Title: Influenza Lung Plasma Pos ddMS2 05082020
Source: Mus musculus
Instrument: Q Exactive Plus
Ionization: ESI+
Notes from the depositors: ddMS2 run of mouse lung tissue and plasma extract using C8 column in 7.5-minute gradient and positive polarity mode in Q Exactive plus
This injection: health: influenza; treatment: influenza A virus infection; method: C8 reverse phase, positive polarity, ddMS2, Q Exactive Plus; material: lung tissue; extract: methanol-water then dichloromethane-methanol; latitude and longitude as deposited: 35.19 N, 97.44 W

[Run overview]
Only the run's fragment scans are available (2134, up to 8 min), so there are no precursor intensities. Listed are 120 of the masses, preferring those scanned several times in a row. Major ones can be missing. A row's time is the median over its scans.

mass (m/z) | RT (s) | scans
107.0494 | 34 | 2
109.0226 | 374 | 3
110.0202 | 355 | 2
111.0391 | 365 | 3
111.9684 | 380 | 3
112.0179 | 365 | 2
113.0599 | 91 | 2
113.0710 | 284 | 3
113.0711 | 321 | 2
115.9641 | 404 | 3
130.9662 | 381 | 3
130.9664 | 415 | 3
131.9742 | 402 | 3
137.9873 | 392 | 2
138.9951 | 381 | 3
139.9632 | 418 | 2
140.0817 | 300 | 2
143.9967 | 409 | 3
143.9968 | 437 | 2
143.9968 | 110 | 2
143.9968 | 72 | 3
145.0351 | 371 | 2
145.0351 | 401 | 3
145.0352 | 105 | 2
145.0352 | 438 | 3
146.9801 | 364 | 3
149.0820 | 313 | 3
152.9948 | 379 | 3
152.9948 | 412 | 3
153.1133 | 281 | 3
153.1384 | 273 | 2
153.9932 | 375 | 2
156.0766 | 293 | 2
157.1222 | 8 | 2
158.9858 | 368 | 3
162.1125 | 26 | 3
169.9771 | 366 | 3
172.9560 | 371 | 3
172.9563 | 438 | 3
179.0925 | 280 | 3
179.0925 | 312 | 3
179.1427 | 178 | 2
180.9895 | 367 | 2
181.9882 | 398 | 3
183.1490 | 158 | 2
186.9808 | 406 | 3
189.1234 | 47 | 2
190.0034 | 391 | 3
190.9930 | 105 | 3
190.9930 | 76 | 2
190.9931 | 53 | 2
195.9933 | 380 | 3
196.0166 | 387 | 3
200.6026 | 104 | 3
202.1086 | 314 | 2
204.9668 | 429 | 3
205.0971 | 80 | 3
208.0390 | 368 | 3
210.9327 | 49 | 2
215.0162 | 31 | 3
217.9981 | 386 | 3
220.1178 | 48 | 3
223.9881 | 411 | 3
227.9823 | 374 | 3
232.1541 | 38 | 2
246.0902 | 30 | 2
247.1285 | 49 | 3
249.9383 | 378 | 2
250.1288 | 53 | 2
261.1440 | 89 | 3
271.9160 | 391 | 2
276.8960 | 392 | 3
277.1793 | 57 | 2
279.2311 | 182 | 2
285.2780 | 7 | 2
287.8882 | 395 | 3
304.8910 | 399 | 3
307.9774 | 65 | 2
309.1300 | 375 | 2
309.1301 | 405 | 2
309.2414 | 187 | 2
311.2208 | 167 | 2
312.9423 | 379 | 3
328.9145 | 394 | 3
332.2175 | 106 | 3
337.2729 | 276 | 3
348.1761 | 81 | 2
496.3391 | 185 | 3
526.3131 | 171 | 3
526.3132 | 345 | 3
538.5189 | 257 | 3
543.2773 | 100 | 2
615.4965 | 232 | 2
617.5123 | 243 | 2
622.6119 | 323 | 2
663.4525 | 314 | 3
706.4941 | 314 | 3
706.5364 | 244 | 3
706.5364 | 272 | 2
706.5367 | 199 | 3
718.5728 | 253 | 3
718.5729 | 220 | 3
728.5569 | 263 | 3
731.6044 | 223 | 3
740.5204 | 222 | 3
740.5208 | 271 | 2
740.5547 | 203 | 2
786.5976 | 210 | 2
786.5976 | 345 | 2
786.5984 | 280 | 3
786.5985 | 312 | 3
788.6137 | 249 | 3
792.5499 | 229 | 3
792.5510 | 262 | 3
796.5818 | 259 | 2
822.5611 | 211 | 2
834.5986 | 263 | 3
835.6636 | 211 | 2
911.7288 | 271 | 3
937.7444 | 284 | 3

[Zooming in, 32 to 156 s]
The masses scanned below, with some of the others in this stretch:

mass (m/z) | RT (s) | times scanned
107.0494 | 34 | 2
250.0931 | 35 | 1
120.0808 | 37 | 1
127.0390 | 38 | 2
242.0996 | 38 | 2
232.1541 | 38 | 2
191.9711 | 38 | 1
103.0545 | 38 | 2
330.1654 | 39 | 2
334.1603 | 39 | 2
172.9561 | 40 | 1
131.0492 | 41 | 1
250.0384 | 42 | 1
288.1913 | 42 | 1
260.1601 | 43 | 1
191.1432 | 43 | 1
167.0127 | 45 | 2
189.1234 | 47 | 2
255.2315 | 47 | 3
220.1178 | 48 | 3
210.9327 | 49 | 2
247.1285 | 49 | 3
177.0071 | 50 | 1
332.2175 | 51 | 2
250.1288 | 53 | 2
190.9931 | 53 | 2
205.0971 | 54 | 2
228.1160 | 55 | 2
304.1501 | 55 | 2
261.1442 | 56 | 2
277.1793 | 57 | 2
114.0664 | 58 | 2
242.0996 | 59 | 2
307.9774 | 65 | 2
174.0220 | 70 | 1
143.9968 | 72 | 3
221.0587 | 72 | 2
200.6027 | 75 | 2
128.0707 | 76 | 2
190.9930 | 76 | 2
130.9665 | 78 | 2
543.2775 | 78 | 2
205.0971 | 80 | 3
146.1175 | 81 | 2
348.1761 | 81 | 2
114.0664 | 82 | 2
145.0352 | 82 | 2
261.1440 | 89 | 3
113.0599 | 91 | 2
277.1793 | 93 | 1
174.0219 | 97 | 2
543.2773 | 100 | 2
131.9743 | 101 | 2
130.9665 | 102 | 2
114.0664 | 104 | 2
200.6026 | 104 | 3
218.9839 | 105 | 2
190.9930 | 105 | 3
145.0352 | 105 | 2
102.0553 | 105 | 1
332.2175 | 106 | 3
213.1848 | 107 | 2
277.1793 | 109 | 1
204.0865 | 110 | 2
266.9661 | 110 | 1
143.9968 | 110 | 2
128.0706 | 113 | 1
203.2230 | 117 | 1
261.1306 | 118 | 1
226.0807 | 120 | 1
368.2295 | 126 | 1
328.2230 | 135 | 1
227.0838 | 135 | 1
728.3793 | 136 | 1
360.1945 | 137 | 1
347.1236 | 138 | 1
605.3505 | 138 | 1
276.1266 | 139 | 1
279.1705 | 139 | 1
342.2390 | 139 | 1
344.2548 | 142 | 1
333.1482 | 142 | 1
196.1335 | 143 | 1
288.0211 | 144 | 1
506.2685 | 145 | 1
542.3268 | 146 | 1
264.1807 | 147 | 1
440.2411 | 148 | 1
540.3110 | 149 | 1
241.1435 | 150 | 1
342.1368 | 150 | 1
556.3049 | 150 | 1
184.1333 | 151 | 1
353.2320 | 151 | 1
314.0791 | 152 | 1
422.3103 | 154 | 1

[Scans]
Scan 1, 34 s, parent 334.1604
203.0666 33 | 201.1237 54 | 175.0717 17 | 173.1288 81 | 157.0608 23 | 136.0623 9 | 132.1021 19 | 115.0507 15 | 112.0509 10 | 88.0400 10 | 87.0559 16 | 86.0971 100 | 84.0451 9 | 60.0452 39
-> Likely formula C13H23N3O7 ([M+H]+, ion C13H24N3O7+). (p = 0.93). Likely class: Polypeptides.
Chance of each structure for C13H23N3O7 [M+H]+: Ser-Leu-Asp, CC(C)CC(NC(=O)C(N)CO)C(=O)NC(CC(=O)O)C(=O)O, p=0.11 | Ser-Ile-Asp, CCC(C)C(NC(=O)C(N)CO)C(=O)NC(CC(=O)O)C(=O)O, p=0.03 | not listed, p=0.86
Peak formulas, by exact mass: m/z 60.0452 C2H6NO+ | m/z 84.0451 C4H6NO+ | m/z 86.0971 C5H12N+ | m/z 87.0559 C3H7N2O+ | m/z 88.0400 C3H6NO2+ | m/z 112.0509 C4H6N3O+ | m/z 115.0507 C4H7N2O2+ | m/z 132.1021 C6H14NO2+ | m/z 157.0608 C6H9N2O3+ | m/z 173.1288 C8H17N2O2+ | m/z 175.0717 C6H11N2O4+ | m/z 201.1237 C9H17N2O3+ | m/z 203.0666 C7H11N2O5+

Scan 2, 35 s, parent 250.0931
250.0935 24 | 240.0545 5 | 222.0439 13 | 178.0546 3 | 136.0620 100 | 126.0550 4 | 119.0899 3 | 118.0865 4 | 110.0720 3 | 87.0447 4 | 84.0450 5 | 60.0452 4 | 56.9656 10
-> Ion formula probably C10H12N5O3+. This ion alone may not settle the call. (p = 0.84).
Peak formulas, by exact mass: m/z 60.0452 C2H6NO+ | m/z 84.0450 C4H6NO+ | m/z 87.0447 C4H7O2+ | m/z 126.0550 C6H8NO2+ | m/z 136.0620 C5H6N5+ | m/z 250.0935 C10H12N5O3+ precursor

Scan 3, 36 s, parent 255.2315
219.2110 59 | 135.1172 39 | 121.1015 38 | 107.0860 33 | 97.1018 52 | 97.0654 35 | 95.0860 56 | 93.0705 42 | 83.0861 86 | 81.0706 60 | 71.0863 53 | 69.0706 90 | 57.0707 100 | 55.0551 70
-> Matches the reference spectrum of 16-hydroxypalmitic acid. Formula C16H32O3, ion [M+H-H2O]+, structure O=C(O)CCCCCCCCCCCCCCCO. In shorthand, FA 16:0;O. Chain isomers are possible. Belongs to Lipids and lipid-like molecules / Fatty Acyls.
Peak formulas, by exact mass: m/z 55.0551 C4H7+ | m/z 57.0707 C4H9+ | m/z 69.0706 C5H9+ | m/z 71.0863 C5H11+ | m/z 81.0706 C6H9+ | m/z 83.0861 C6H11+ | m/z 93.0705 C7H9+ | m/z 95.0860 C7H11+ | m/z 97.0654 C6H9O+ | m/z 97.1018 C7H13+ | m/z 107.0860 C8H11+ | m/z 121.1015 C9H13+ | m/z 135.1172 C10H15+ | m/z 219.2110 C16H27+ (loss of 2 H2O)

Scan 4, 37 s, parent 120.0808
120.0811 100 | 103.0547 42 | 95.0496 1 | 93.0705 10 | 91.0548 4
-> The ion is C8H10N+. (p = 1.00).
Peak formulas, by exact mass: m/z 91.0548 C7H7+ (loss of CH3N) | m/z 93.0705 C7H9+ (loss of HCN) | m/z 103.0547 C8H7+ (loss of NH3) | m/z 120.0811 C8H10N+ precursor

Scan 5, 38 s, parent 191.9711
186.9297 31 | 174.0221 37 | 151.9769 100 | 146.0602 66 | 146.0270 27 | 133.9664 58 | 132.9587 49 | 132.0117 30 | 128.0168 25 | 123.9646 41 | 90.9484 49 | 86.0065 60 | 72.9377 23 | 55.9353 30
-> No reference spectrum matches. No confident formula.

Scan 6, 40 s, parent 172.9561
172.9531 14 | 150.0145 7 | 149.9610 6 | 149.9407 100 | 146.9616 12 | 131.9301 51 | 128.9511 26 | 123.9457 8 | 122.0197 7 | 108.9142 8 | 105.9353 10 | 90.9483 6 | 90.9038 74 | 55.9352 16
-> Likely inorganic or metal-containing ion. (p = 0.80)

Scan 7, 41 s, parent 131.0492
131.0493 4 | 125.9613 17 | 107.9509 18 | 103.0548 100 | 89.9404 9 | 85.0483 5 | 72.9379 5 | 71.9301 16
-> [M+H-H2O]+ of Cinnamic acid (C9H8O2); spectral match. c1(C=CC(=O)O)ccccc1 A positional isomer or stereoisomer could give the same spectrum. Class: Phenylpropanoids and polyketides / Cinnamic acids and derivatives.
Peak formulas, by exact mass: m/z 103.0548 C8H7+ (loss of CO) | m/z 131.0493 C9H7O+ precursor

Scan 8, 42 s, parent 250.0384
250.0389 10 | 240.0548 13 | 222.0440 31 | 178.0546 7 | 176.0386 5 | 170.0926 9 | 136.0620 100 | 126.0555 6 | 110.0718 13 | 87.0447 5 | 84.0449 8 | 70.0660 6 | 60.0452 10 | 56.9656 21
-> Ion formula probably C8H12NO6S+. The call may need more than this one scan. (p = 0.58).
Chance of each structure for C8H11NO6S [M+H]+: 2-(2-carboxyethyl)-1,3-thiazolidine-2,4-dicarboxylic acid, O=C(O)CCC1(C(=O)O)NC(C(=O)O)CS1, p=0.20 | O=C(O)CCC(=NC(CS)C(=O)O)C(=O)O (in silico), p=0.04 | not listed, p=0.76
Peak formulas, by exact mass: m/z 60.0452 C2H6NO+ | m/z 70.0660 C4H8N+ | m/z 84.0449 C4H6NO+ | m/z 87.0447 C4H7O2+ | m/z 126.0555 C6H8NO2+ | m/z 136.0620 C4H10NO4+ | m/z 176.0386 C6H10NO3S+ (loss of C2H2O3) | m/z 178.0546 C6H12NO3S+ (loss of C2O3) | m/z 222.0440 C7H12NO5S+ (loss of CO) | m/z 250.0389 C8H12NO6S+ precursor

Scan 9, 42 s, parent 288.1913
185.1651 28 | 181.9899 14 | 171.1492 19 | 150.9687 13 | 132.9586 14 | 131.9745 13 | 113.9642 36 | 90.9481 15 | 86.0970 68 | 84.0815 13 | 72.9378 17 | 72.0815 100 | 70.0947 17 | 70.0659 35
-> Likely formula C13H25N3O4 ([M+H]+, ion C13H26N3O4+). (p = 0.75).
Chance of each structure for C13H25N3O4 [M+H]+: Val-Ile-Gly, CCC(C)C(NC(=O)C(N)C(C)C)C(=O)NCC(=O)O, p=0.21 | Ile-Val-Gly, CCC(C)C(N)C(=O)NC(C(=O)NCC(=O)O)C(C)C, p=0.09 | Val-Gly-Ile, CCC(C)C(NC(=O)CNC(=O)C(N)C(C)C)C(=O)O, p=0.07 | Val-Leu-Gly, CC(C)CC(NC(=O)C(N)C(C)C)C(=O)NCC(=O)O, p=0.05 | Val-Val-Ala, CC(NC(=O)C(NC(=O)C(N)C(C)C)C(C)C)C(=O)O, p=0.05 | not listed, p=0.53
Peak formulas, by exact mass: m/z 70.0659 C4H8N+ | m/z 72.0815 C4H10N+ | m/z 84.0815 C5H10N+ | m/z 86.0970 C5H12N+ | m/z 171.1492 C9H19N2O+ | m/z 185.1651 C10H21N2O+

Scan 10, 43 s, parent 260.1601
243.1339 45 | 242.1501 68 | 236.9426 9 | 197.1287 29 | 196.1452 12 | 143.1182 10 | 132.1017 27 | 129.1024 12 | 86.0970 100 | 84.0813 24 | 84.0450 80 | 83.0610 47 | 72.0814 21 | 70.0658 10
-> Likely formula C11H21N3O4 ([M+H]+, ion C11H22N3O4+). (p = 0.96). Likely class: Carboxylic acids and derivatives.
Chance of each structure for C11H21N3O4 [M+H]+: Gln-Ile, CCC(C)C(NC(=O)C(N)CCC(N)=O)C(=O)O, p=0.13 | Gln-Leu, CC(C)CC(NC(=O)C(N)CCC(N)=O)C(=O)O, p=0.04 | not listed, p=0.83
Peak formulas, by exact mass: m/z 70.0658 C4H8N+ | m/z 72.0814 C4H10N+ | m/z 83.0610 C4H7N2+ | m/z 84.0450 C4H6NO+ | m/z 84.0813 C5H10N+ | m/z 86.0970 C5H12N+ | m/z 129.1024 C6H13N2O+ | m/z 132.1017 C6H14NO2+ | m/z 143.1182 C7H15N2O+ | m/z 196.1452 C10H18N3O+ (loss of CH2O2 + H2O) | m/z 197.1287 C10H17N2O2+ (loss of CH5NO2) | m/z 242.1501 C11H20N3O3+ (loss of H2O) | m/z 243.1339 C11H19N2O4+ (loss of NH3)

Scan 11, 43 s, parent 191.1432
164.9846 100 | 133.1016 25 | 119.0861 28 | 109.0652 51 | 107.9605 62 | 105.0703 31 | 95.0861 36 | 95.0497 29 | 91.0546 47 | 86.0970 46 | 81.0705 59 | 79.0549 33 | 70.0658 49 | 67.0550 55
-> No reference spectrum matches. No confident formula. Fragments with one fitting formula: 133.1016 C10H13+, 119.0861 C9H11+, 109.0652 C7H9O+, 105.0703 C8H9+, 95.0861 C7H11+, 95.0497 C6H7O+, 91.0546 C7H7+, 81.0705 C6H9+, 79.0549 C6H7+, 67.0550 C5H7+. Commonly read as 91.0546 (benzyl or tropylium), though other structures fit.

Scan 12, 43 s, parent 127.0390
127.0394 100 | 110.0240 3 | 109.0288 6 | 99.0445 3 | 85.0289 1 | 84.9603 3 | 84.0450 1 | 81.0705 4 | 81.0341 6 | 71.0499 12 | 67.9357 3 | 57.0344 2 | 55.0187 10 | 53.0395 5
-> The ion is C6H7O3+. (p = 1.00).
Peak formulas, by exact mass: m/z 53.0395 C4H5+ (loss of C2H2O3) | m/z 55.0187 C3H3O+ (loss of C3H4O2) | m/z 57.0344 C3H5O+ (loss of C3H2O2) | m/z 71.0499 C4H7O+ (loss of C2O2) | m/z 81.0341 C5H5O+ (loss of CH2O2) | m/z 85.0289 C4H5O2+ (loss of C2H2O) | m/z 99.0445 C5H7O2+ (loss of CO) | m/z 109.0288 C6H5O2+ (loss of H2O) | m/z 127.0394 C6H7O3+ precursor

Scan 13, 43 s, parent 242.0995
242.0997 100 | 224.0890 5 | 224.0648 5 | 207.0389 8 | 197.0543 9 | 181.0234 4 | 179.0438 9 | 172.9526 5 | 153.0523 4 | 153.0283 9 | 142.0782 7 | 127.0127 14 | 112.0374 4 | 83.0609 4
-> The ion is C9H17NNaO5+.

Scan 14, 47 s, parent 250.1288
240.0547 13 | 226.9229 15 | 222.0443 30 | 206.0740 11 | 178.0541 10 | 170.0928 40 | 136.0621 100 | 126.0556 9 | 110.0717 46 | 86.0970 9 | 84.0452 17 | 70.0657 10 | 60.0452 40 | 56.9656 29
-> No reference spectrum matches. Candidate ion formulas, none certain: C11H16N5O2+, score 0.17. Fragments with one fitting formula: 170.0928 C7H12N3O2+, 110.0717 C5H8N3+, 86.0970 C5H12N+, 84.0452 C4H6NO+, 70.0657 C4H8N+, 60.0452 C2H6NO+. Commonly read as 110.0717 (histidine immonium), 84.0452 (glutamate or glutamine fragment), though other structures fit.

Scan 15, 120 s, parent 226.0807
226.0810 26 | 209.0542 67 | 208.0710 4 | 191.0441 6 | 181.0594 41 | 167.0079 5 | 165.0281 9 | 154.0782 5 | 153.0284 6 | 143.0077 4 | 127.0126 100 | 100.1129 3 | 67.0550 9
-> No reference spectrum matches. No confident formula. Losses from the precursor: CH3NO to 181.0594.

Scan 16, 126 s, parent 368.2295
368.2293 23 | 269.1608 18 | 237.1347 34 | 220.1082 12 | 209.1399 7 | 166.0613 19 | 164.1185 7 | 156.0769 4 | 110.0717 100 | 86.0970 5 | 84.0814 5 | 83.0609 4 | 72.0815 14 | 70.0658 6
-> [M+H]+ of C17H29N5O4; a weak lead is CC(C)CC(NC(=O)C(Cc1cnc[nH]1)NC(=O)C(N)C(C)C)C(=O)O or something close to it. (p = 0.52). Likely class: Polypeptides.
Chance of each structure for C17H29N5O4 [M+H]+: CCC(C)C(NC(=O)C(Cc1cnc[nH]1)NC(=O)C(N)C(C)C)C(=O)O, p=0.12 | CC(C)CC(NC(=O)C(Cc1cnc[nH]1)NC(=O)C(N)C(C)C)C(=O)O, p=0.12 | not listed, p=0.76
Peak formulas, by exact mass: m/z 70.0658 C4H8N+ | m/z 72.0815 C4H10N+ | m/z 83.0609 C4H7N2+ | m/z 84.0814 C5H10N+ | m/z 86.0970 C5H12N+ | m/z 110.0717 C5H8N3+ | m/z 156.0769 C6H10N3O2+ | m/z 164.1185 C9H14N3+ | m/z 166.0613 C7H8N3O2+ | m/z 209.1399 C10H17N4O+ | m/z 220.1082 C11H14N3O2+ | m/z 237.1347 C11H17N4O2+ | m/z 269.1608 C12H21N4O3+ (loss of C5H9NO) | m/z 368.2293 C17H30N5O4+ precursor

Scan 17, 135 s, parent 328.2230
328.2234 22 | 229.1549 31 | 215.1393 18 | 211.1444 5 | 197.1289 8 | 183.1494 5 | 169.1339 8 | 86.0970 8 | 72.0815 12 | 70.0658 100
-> [M+H]+ of C16H29N3O4; a weak lead is Diprotin B, CC(C)CC(NC(=O)C1CCCN1C(=O)C(N)C(C)C)C(=O)O or something close to it. (p = 0.52). Likely class: Carboxylic acids and derivatives.
Chance of each structure for C16H29N3O4 [M+H]+: Diprotin B, CC(C)CC(NC(=O)C1CCCN1C(=O)C(N)C(C)C)C(=O)O, p=0.30 | CCC(C)C(NC(=O)C1CCCN1C(=O)C(N)C(C)C)C(=O)O, p=0.11 | not listed, p=0.59
Peak formulas, by exact mass: m/z 70.0658 C4H8N+ | m/z 72.0815 C4H10N+ | m/z 86.0970 C5H12N+ | m/z 169.1339 C9H17N2O+ | m/z 183.1494 C10H19N2O+ | m/z 197.1289 C10H17N2O2+ | m/z 211.1444 C11H19N2O2+ | m/z 215.1393 C10H19N2O3+ | m/z 229.1549 C11H21N2O3+ (loss of C5H9NO) | m/z 328.2234 C16H30N3O4+ precursor

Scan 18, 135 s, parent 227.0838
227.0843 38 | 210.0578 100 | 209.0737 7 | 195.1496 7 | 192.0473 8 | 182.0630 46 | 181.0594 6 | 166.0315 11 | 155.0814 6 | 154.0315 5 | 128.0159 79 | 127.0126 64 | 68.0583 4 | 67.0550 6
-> Likely iron adduct ion: FeC9H19N2O+. (p = 0.84)

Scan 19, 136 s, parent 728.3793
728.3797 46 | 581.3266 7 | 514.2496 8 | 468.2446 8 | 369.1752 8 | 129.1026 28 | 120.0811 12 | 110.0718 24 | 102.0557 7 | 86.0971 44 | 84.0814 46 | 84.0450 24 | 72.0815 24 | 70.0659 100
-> Ion formula probably C30H55N7NaO12+. This ion alone may not settle the call. (p = 0.73).
Peak formulas, by exact mass: m/z 70.0659 C4H8N+ | m/z 72.0815 C4H10N+ | m/z 84.0450 C4H6NO+ | m/z 84.0814 C5H10N+ | m/z 86.0971 C5H12N+ | m/z 102.0557 C4H8NO2+ | m/z 110.0718 C5H8N3+ | m/z 120.0811 C8H10N+ | m/z 129.1026 C6H13N2O+ | m/z 581.3266 C24H50N2NaO12+ | m/z 728.3797 C30H55N7NaO12+ precursor

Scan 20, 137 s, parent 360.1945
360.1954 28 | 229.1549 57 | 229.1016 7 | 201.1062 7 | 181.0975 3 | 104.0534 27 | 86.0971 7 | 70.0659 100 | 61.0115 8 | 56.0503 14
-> Likely formula C16H29N3O4S ([M+H]+, ion C16H30N3O4S+). (p = 0.90). Likely class: Carboxylic acids and derivatives.
Chance of each structure for C16H29N3O4S [M+H]+: Met-Pro-Leu, CSCCC(N)C(=O)N1CCCC1C(=O)NC(CC(C)C)C(=O)O, p=0.20 | Met-Pro-Ile, CCC(C)C(NC(=O)C1CCCN1C(=O)C(N)CCSC)C(=O)O, p=0.17 | not listed, p=0.63
Peak formulas, by exact mass: m/z 56.0503 C3H6N+ | m/z 61.0115 C2H5S+ | m/z 70.0659 C4H8N+ | m/z 86.0971 C5H12N+ | m/z 104.0534 C4H10NS+ | m/z 201.1062 C9H17N2OS+ | m/z 229.1016 C10H17N2O2S+ | m/z 229.1549 C11H21N2O3+ | m/z 360.1954 C16H30N3O4S+ precursor

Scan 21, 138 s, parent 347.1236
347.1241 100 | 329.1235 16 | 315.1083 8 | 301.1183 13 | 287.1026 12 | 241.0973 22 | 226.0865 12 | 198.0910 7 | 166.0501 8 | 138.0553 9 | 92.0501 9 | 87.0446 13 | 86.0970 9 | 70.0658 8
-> Ion formula probably C17H19N2O6+. (p = 0.52).
Chance of each structure for C17H18N2O6 [M+H]+: Cc1ccc(C)c(C2NC(CC(=O)O)(C(=O)O)C3C(=O)NC(=O)C23)c1, p=0.15 | CCN1C(=O)C(=Cc2ccc(OC)c([N+](=O)[O-])c2)C(C(=O)OC)=C1C, p=0.04 | not listed, p=0.81
Peak formulas, by exact mass: m/z 70.0658 C4H8N+ | m/z 86.0970 C5H12N+ | m/z 87.0446 C4H7O2+ | m/z 92.0501 C6H6N+ | m/z 138.0553 C7H8NO2+ | m/z 166.0501 C8H8NO3+ | m/z 226.0865 C14H12NO2+ | m/z 241.0973 C14H13N2O2+ | m/z 287.1026 C15H15N2O4+ (loss of C2H4O2) | m/z 301.1183 C16H17N2O4+ (loss of CH2O2) | m/z 347.1241 C17H19N2O6+ precursor

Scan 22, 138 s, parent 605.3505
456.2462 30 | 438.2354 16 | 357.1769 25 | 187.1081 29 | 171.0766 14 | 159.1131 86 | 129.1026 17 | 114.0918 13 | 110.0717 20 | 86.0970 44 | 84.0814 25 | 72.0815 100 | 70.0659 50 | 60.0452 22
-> Likely formula C26H48N6O10 ([M+H]+, ion C26H49N6O10+). (p = 0.85).
Peak formulas, by exact mass: m/z 60.0452 C2H6NO+ | m/z 70.0659 C4H8N+ | m/z 72.0815 C4H10N+ | m/z 84.0814 C5H10N+ | m/z 86.0970 C5H12N+ | m/z 110.0717 C5H8N3+ | m/z 114.0918 C6H12NO+ | m/z 129.1026 C6H13N2O+ | m/z 159.1131 C7H15N2O2+ | m/z 171.0766 C7H11N2O3+ | m/z 187.1081 C8H15N2O3+ | m/z 438.2354 C19H36NO10+ | m/z 456.2462 C20H34N5O7+

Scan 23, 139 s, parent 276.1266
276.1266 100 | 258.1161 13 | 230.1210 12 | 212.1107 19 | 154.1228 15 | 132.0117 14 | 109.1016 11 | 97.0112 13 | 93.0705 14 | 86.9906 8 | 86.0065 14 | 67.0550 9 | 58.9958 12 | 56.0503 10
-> Tentatively 2-(7-carboxyheptyl)-1,3-thiazolidine-4-carboxylic acid, O=C(O)CCCCCCCC1NC(C(=O)O)CS1 (C12H21NO4S, [M+H]+). (p = 0.68). Likely class: Carboxylic acids and derivatives.
Chance of each structure for C12H21NO4S [M+H]+: 2-(7-carboxyheptyl)-1,3-thiazolidine-4-carboxylic acid, O=C(O)CCCCCCCC1NC(C(=O)O)CS1, p=0.68 | not listed, p=0.32
Peak formulas, by exact mass: m/z 56.0503 C3H6N+ | m/z 58.9958 C2H3S+ | m/z 67.0550 C5H7+ | m/z 86.0065 C3H4NS+ | m/z 86.9906 C3H3OS+ | m/z 93.0705 C7H9+ | m/z 97.0112 C5H5S+ | m/z 109.1016 C8H13+ | m/z 132.0117 C4H6NO2S+ | m/z 154.1228 C9H16NO+ | m/z 212.1107 C11H18NOS+ (loss of CH2O2 + H2O) | m/z 230.1210 C11H20NO2S+ (loss of CH2O2) | m/z 258.1161 C12H20NO3S+ (loss of H2O) | m/z 276.1266 C12H22NO4S+ precursor

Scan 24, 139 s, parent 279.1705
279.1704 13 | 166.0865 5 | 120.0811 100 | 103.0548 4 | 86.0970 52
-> [M+H]+ of C15H22N2O3; a weak lead is H-Phe-Leu-OH, CC(C)CC(NC(=O)C(N)Cc1ccccc1)C(=O)O or something close to it. (p = 0.55). Likely class: Carboxylic acids and derivatives.
Peak formulas, by exact mass: m/z 86.0970 C5H12N+ | m/z 103.0548 C8H7+ | m/z 120.0811 C8H10N+ | m/z 166.0865 C9H12NO2+ | m/z 279.1704 C15H23N2O3+ precursor

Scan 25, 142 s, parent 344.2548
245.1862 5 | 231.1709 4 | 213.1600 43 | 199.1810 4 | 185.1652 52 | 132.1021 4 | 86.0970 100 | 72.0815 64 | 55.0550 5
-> Likely formula C17H33N3O4 ([M+H]+, ion C17H34N3O4+). (p = 0.99). Likely class: Polypeptides.
Chance of each structure for C17H33N3O4 [M+H]+: Val-Ile-Ile, CCC(C)C(NC(=O)C(NC(=O)C(N)C(C)C)C(C)CC)C(=O)O, p=0.06 | Val-Ile-Leu, CCC(C)C(NC(=O)C(N)C(C)C)C(=O)NC(CC(C)C)C(=O)O, p=0.04 | Val-Leu-Ile, CCC(C)C(NC(=O)C(CC(C)C)NC(=O)C(N)C(C)C)C(=O)O, p=0.03 | not listed, p=0.87
Peak formulas, by exact mass: m/z 55.0550 C4H7+ | m/z 72.0815 C4H10N+ | m/z 86.0970 C5H12N+ | m/z 185.1652 C10H21N2O+ | m/z 199.1810 C11H23N2O+ | m/z 213.1600 C11H21N2O2+ | m/z 231.1709 C11H23N2O3+ | m/z 245.1862 C12H25N2O3+ (loss of C5H9NO)

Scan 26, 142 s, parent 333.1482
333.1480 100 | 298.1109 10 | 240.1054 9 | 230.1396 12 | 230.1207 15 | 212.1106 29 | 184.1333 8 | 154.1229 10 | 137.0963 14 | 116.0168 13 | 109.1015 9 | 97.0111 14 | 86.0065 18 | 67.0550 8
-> Likely formula C14H24N2O5S ([M+H]+, ion C14H25N2O5S+). (p = 0.89). Likely class: Carboxylic acids and derivatives.
Chance of each structure for C14H24N2O5S [M+H]+: O=C(O)CCCCCCCC1NC(C(=O)NCC(=O)O)CS1 (in silico), p=0.17 | not listed, p=0.83
Peak formulas, by exact mass: m/z 67.0550 C5H7+ | m/z 86.0065 C3H4NS+ | m/z 97.0111 C5H5S+ | m/z 109.1015 C8H13+ | m/z 116.0168 C4H6NOS+ | m/z 137.0963 C9H13O+ | m/z 154.1229 C9H16NO+ | m/z 184.1333 C10H18NO2+ | m/z 212.1106 C11H18NOS+ | m/z 230.1396 C11H20NO4+ | m/z 240.1054 C12H18NO2S+ (loss of C2H7NO3) | m/z 298.1109 C14H20NO4S+ (loss of H2O + NH3) | m/z 333.1480 C14H25N2O5S+ precursor

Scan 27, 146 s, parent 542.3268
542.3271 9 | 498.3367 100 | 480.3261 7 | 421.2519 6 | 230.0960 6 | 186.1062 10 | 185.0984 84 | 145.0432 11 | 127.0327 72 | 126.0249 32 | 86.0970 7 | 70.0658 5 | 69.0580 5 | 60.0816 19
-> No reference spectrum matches. No confident formula. Fragments with one fitting formula: 86.0970 C5H12N+, 60.0816 C3H10N+.

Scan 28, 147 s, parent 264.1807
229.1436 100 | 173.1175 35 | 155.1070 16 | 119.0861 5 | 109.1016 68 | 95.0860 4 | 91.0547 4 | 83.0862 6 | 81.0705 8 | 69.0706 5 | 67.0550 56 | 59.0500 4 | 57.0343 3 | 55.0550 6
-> A weak lead: MG 9:1;O, C12H22O5, [M+NH4]+. (p = 0.55).
Peak formulas, by exact mass: m/z 55.0550 C4H7+ | m/z 67.0550 C5H7+ | m/z 69.0706 C5H9+ | m/z 81.0705 C6H9+ | m/z 83.0862 C6H11+ | m/z 109.1016 C8H13+ | m/z 119.0861 C9H11+ | m/z 155.1070 C9H15O2+ | m/z 173.1175 C9H17O3+ (loss of C3H9NO2) | m/z 229.1436 C12H21O4+ (loss of H2O + NH3)

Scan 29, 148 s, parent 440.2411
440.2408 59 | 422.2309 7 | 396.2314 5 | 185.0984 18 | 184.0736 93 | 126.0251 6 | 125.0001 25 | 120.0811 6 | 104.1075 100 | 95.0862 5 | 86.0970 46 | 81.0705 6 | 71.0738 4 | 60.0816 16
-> A weak lead: PC 11:0, C19H38NO8P, [M+H]+. (p = 0.94).
Peak formulas, by exact mass: m/z 60.0816 C3H10N+ | m/z 81.0705 C6H9+ | m/z 86.0970 C5H12N+ | m/z 95.0862 C7H11+ | m/z 104.1075 C5H14NO+ | m/z 120.0811 C8H10N+ | m/z 125.0001 C2H6O4P+ | m/z 184.0736 C5H15NO4P+ | m/z 422.2309 C19H37NO7P+ (loss of H2O) | m/z 440.2408 C19H39NO8P+ precursor

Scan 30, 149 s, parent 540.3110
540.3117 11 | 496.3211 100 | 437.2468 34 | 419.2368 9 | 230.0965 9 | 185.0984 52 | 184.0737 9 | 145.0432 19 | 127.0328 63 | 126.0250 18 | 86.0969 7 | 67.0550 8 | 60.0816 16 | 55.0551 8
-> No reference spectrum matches. No confident formula. Fragments with one fitting formula: 86.0969 C5H12N+, 67.0550 C5H7+, 60.0816 C3H10N+, 55.0551 C4H7+.

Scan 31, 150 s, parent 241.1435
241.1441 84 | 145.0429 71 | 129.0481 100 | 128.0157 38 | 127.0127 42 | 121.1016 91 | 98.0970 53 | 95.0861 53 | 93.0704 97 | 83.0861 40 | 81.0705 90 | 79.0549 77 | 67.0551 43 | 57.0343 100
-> The ion is C13H21O4+. (p = 0.99).
Peak formulas, by exact mass: m/z 57.0343 C3H5O+ | m/z 67.0551 C5H7+ | m/z 79.0549 C6H7+ | m/z 81.0705 C6H9+ | m/z 83.0861 C6H11+ | m/z 93.0704 C7H9+ | m/z 95.0861 C7H11+ | m/z 121.1016 C9H13+ | m/z 241.1441 C13H21O4+ precursor

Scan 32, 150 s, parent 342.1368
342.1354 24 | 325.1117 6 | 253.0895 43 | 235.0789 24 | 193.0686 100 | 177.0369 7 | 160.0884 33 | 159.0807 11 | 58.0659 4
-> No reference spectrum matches. Candidate ion formulas, none certain: C16H24NO5S+, score 0.86. The first would be C16H23NO5S as [M+H]+. If C16H24NO5S+: assigned ions: 325.1117 C16H21O5S+, 253.0895 C13H17O3S+, 235.0789 C13H15O2S+, 193.0686 C11H13OS+, 177.0369 C10H9OS+, 159.0807 C11H11O+, 58.0659 C3H8N+.

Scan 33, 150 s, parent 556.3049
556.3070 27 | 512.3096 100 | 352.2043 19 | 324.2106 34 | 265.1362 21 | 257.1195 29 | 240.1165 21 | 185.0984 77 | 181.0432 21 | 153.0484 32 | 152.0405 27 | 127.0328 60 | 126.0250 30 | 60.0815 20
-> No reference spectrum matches. No confident formula. Fragments with one fitting formula: 60.0815 C3H10N+.

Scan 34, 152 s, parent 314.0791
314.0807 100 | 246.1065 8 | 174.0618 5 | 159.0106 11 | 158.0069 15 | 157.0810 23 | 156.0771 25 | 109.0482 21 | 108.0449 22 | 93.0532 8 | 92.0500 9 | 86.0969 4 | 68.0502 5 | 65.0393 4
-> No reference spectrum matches. No confident formula. Fragments with one fitting formula: 156.0771 C6H10N3O2+, 108.0449 C6H6NO+, 92.0500 C6H6N+, 86.0969 C5H12N+, 68.0502 C4H6N+, 65.0393 C5H5+.

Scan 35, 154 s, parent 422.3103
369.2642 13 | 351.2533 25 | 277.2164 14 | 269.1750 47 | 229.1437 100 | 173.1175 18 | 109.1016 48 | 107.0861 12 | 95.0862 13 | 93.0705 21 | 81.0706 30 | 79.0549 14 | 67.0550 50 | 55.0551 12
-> Probably MG 18:1;O3, C21H40O7, as [M+NH4]+. (p = 0.72).
Peak formulas, by exact mass: m/z 55.0551 C4H7+ | m/z 67.0550 C5H7+ | m/z 79.0549 C6H7+ | m/z 81.0706 C6H9+ | m/z 93.0705 C7H9+ | m/z 95.0862 C7H11+ | m/z 107.0861 C8H11+ | m/z 109.1016 C8H13+ | m/z 173.1175 C9H17O3+ | m/z 229.1437 C12H21O4+ | m/z 277.2164 C18H29O2+ | m/z 351.2533 C21H35O4+ | m/z 369.2642 C21H37O5+ (loss of 2 H2O + NH3)

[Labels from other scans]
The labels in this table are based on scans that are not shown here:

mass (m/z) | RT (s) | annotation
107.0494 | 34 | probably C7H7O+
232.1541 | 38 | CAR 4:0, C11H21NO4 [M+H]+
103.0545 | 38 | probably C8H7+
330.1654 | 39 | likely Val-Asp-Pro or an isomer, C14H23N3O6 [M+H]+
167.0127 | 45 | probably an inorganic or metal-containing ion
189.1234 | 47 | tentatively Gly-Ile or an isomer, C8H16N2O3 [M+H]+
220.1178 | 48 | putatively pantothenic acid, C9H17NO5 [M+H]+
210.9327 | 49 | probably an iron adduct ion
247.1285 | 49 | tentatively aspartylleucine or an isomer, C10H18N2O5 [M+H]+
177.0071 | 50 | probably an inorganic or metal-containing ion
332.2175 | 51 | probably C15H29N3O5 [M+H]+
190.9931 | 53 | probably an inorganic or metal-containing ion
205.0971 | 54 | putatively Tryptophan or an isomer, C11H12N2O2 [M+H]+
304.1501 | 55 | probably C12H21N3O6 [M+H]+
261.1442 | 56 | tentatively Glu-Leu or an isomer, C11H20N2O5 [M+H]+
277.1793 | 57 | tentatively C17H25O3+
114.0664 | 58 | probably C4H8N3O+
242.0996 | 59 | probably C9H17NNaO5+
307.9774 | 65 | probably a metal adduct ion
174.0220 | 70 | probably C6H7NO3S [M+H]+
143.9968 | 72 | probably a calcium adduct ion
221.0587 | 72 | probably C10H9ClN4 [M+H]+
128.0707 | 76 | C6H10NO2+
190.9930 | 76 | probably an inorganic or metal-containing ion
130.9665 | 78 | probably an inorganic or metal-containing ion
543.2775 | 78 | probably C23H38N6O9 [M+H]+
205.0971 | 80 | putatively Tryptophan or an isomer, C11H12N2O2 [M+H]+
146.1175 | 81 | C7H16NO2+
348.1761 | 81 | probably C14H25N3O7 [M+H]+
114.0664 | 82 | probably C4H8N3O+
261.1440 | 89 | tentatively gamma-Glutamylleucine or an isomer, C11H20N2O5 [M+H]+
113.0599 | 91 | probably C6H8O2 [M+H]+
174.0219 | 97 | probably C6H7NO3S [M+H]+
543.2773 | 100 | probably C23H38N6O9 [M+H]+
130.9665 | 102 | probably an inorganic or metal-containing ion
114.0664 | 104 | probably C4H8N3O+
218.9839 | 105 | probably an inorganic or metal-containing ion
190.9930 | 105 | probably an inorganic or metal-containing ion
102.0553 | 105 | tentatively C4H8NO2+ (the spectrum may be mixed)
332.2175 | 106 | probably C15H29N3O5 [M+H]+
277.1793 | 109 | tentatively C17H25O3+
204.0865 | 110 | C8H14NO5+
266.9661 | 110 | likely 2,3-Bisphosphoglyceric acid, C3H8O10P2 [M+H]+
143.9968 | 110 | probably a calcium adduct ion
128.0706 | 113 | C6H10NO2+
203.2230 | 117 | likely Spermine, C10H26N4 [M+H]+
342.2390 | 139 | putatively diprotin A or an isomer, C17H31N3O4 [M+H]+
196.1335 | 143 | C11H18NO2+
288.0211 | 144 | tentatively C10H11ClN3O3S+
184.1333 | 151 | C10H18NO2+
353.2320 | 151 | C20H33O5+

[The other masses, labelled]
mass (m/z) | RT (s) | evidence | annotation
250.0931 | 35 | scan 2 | tentatively C10H12N5O3+
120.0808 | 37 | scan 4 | C8H10N+
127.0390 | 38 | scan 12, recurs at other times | C6H7O3+ (perhaps background, or a peak's tail)
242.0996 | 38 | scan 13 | probably C9H17NNaO5+
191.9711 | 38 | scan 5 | unassigned
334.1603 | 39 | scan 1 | probably C13H23N3O7 [M+H]+
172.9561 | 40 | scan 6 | probably an inorganic or metal-containing ion
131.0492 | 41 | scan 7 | putatively Cinnamic acid, C9H8O2 [M+H-H2O]+
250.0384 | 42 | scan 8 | tentatively C8H12NO6S+
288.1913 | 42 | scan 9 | probably C13H25N3O4 [M+H]+
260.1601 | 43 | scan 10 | probably C11H21N3O4 [M+H]+
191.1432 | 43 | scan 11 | unassigned
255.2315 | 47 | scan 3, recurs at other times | putatively 16-hydroxypalmitic acid or an isomer, C16H32O3 [M+H-H2O]+ (perhaps background, or a peak's tail)
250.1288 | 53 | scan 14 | unassigned
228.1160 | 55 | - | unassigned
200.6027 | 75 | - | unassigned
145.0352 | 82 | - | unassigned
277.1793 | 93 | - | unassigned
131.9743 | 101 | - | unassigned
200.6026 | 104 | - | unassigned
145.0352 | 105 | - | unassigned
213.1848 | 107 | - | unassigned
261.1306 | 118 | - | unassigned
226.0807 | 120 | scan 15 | unassigned
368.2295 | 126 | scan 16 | tentatively CC(C)CC(NC(=O)C(Cc1cnc[nH]1)NC(=O)C(N)C(C)C)C(=O)O or an isomer, C17H29N5O4 [M+H]+
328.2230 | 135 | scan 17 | tentatively Diprotin B or an isomer, C16H29N3O4 [M+H]+
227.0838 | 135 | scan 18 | probably an iron adduct ion
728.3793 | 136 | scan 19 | tentatively C30H55N7NaO12+
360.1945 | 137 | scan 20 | probably C16H29N3O4S [M+H]+
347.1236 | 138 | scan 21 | tentatively C17H19N2O6+
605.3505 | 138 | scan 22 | probably C26H48N6O10 [M+H]+
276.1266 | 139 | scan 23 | tentatively 2-(7-carboxyheptyl)-1,3-thiazolidine-4-carboxylic acid, C12H21NO4S [M+H]+
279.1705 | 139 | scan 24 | tentatively H-Phe-Leu-OH or an isomer, C15H22N2O3 [M+H]+
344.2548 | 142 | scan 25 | probably C17H33N3O4 [M+H]+
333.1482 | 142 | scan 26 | probably C14H24N2O5S [M+H]+
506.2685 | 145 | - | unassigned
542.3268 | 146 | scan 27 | unassigned
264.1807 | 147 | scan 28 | tentatively MG 9:1;O, C12H22O5 [M+NH4]+
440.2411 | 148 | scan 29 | tentatively PC 11:0, C19H38NO8P [M+H]+
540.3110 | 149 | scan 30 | unassigned
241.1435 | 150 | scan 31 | C13H21O4+
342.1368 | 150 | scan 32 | unassigned
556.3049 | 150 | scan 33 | unassigned
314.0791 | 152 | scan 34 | unassigned
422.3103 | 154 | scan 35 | likely MG 18:1;O3, C21H40O7 [M+NH4]+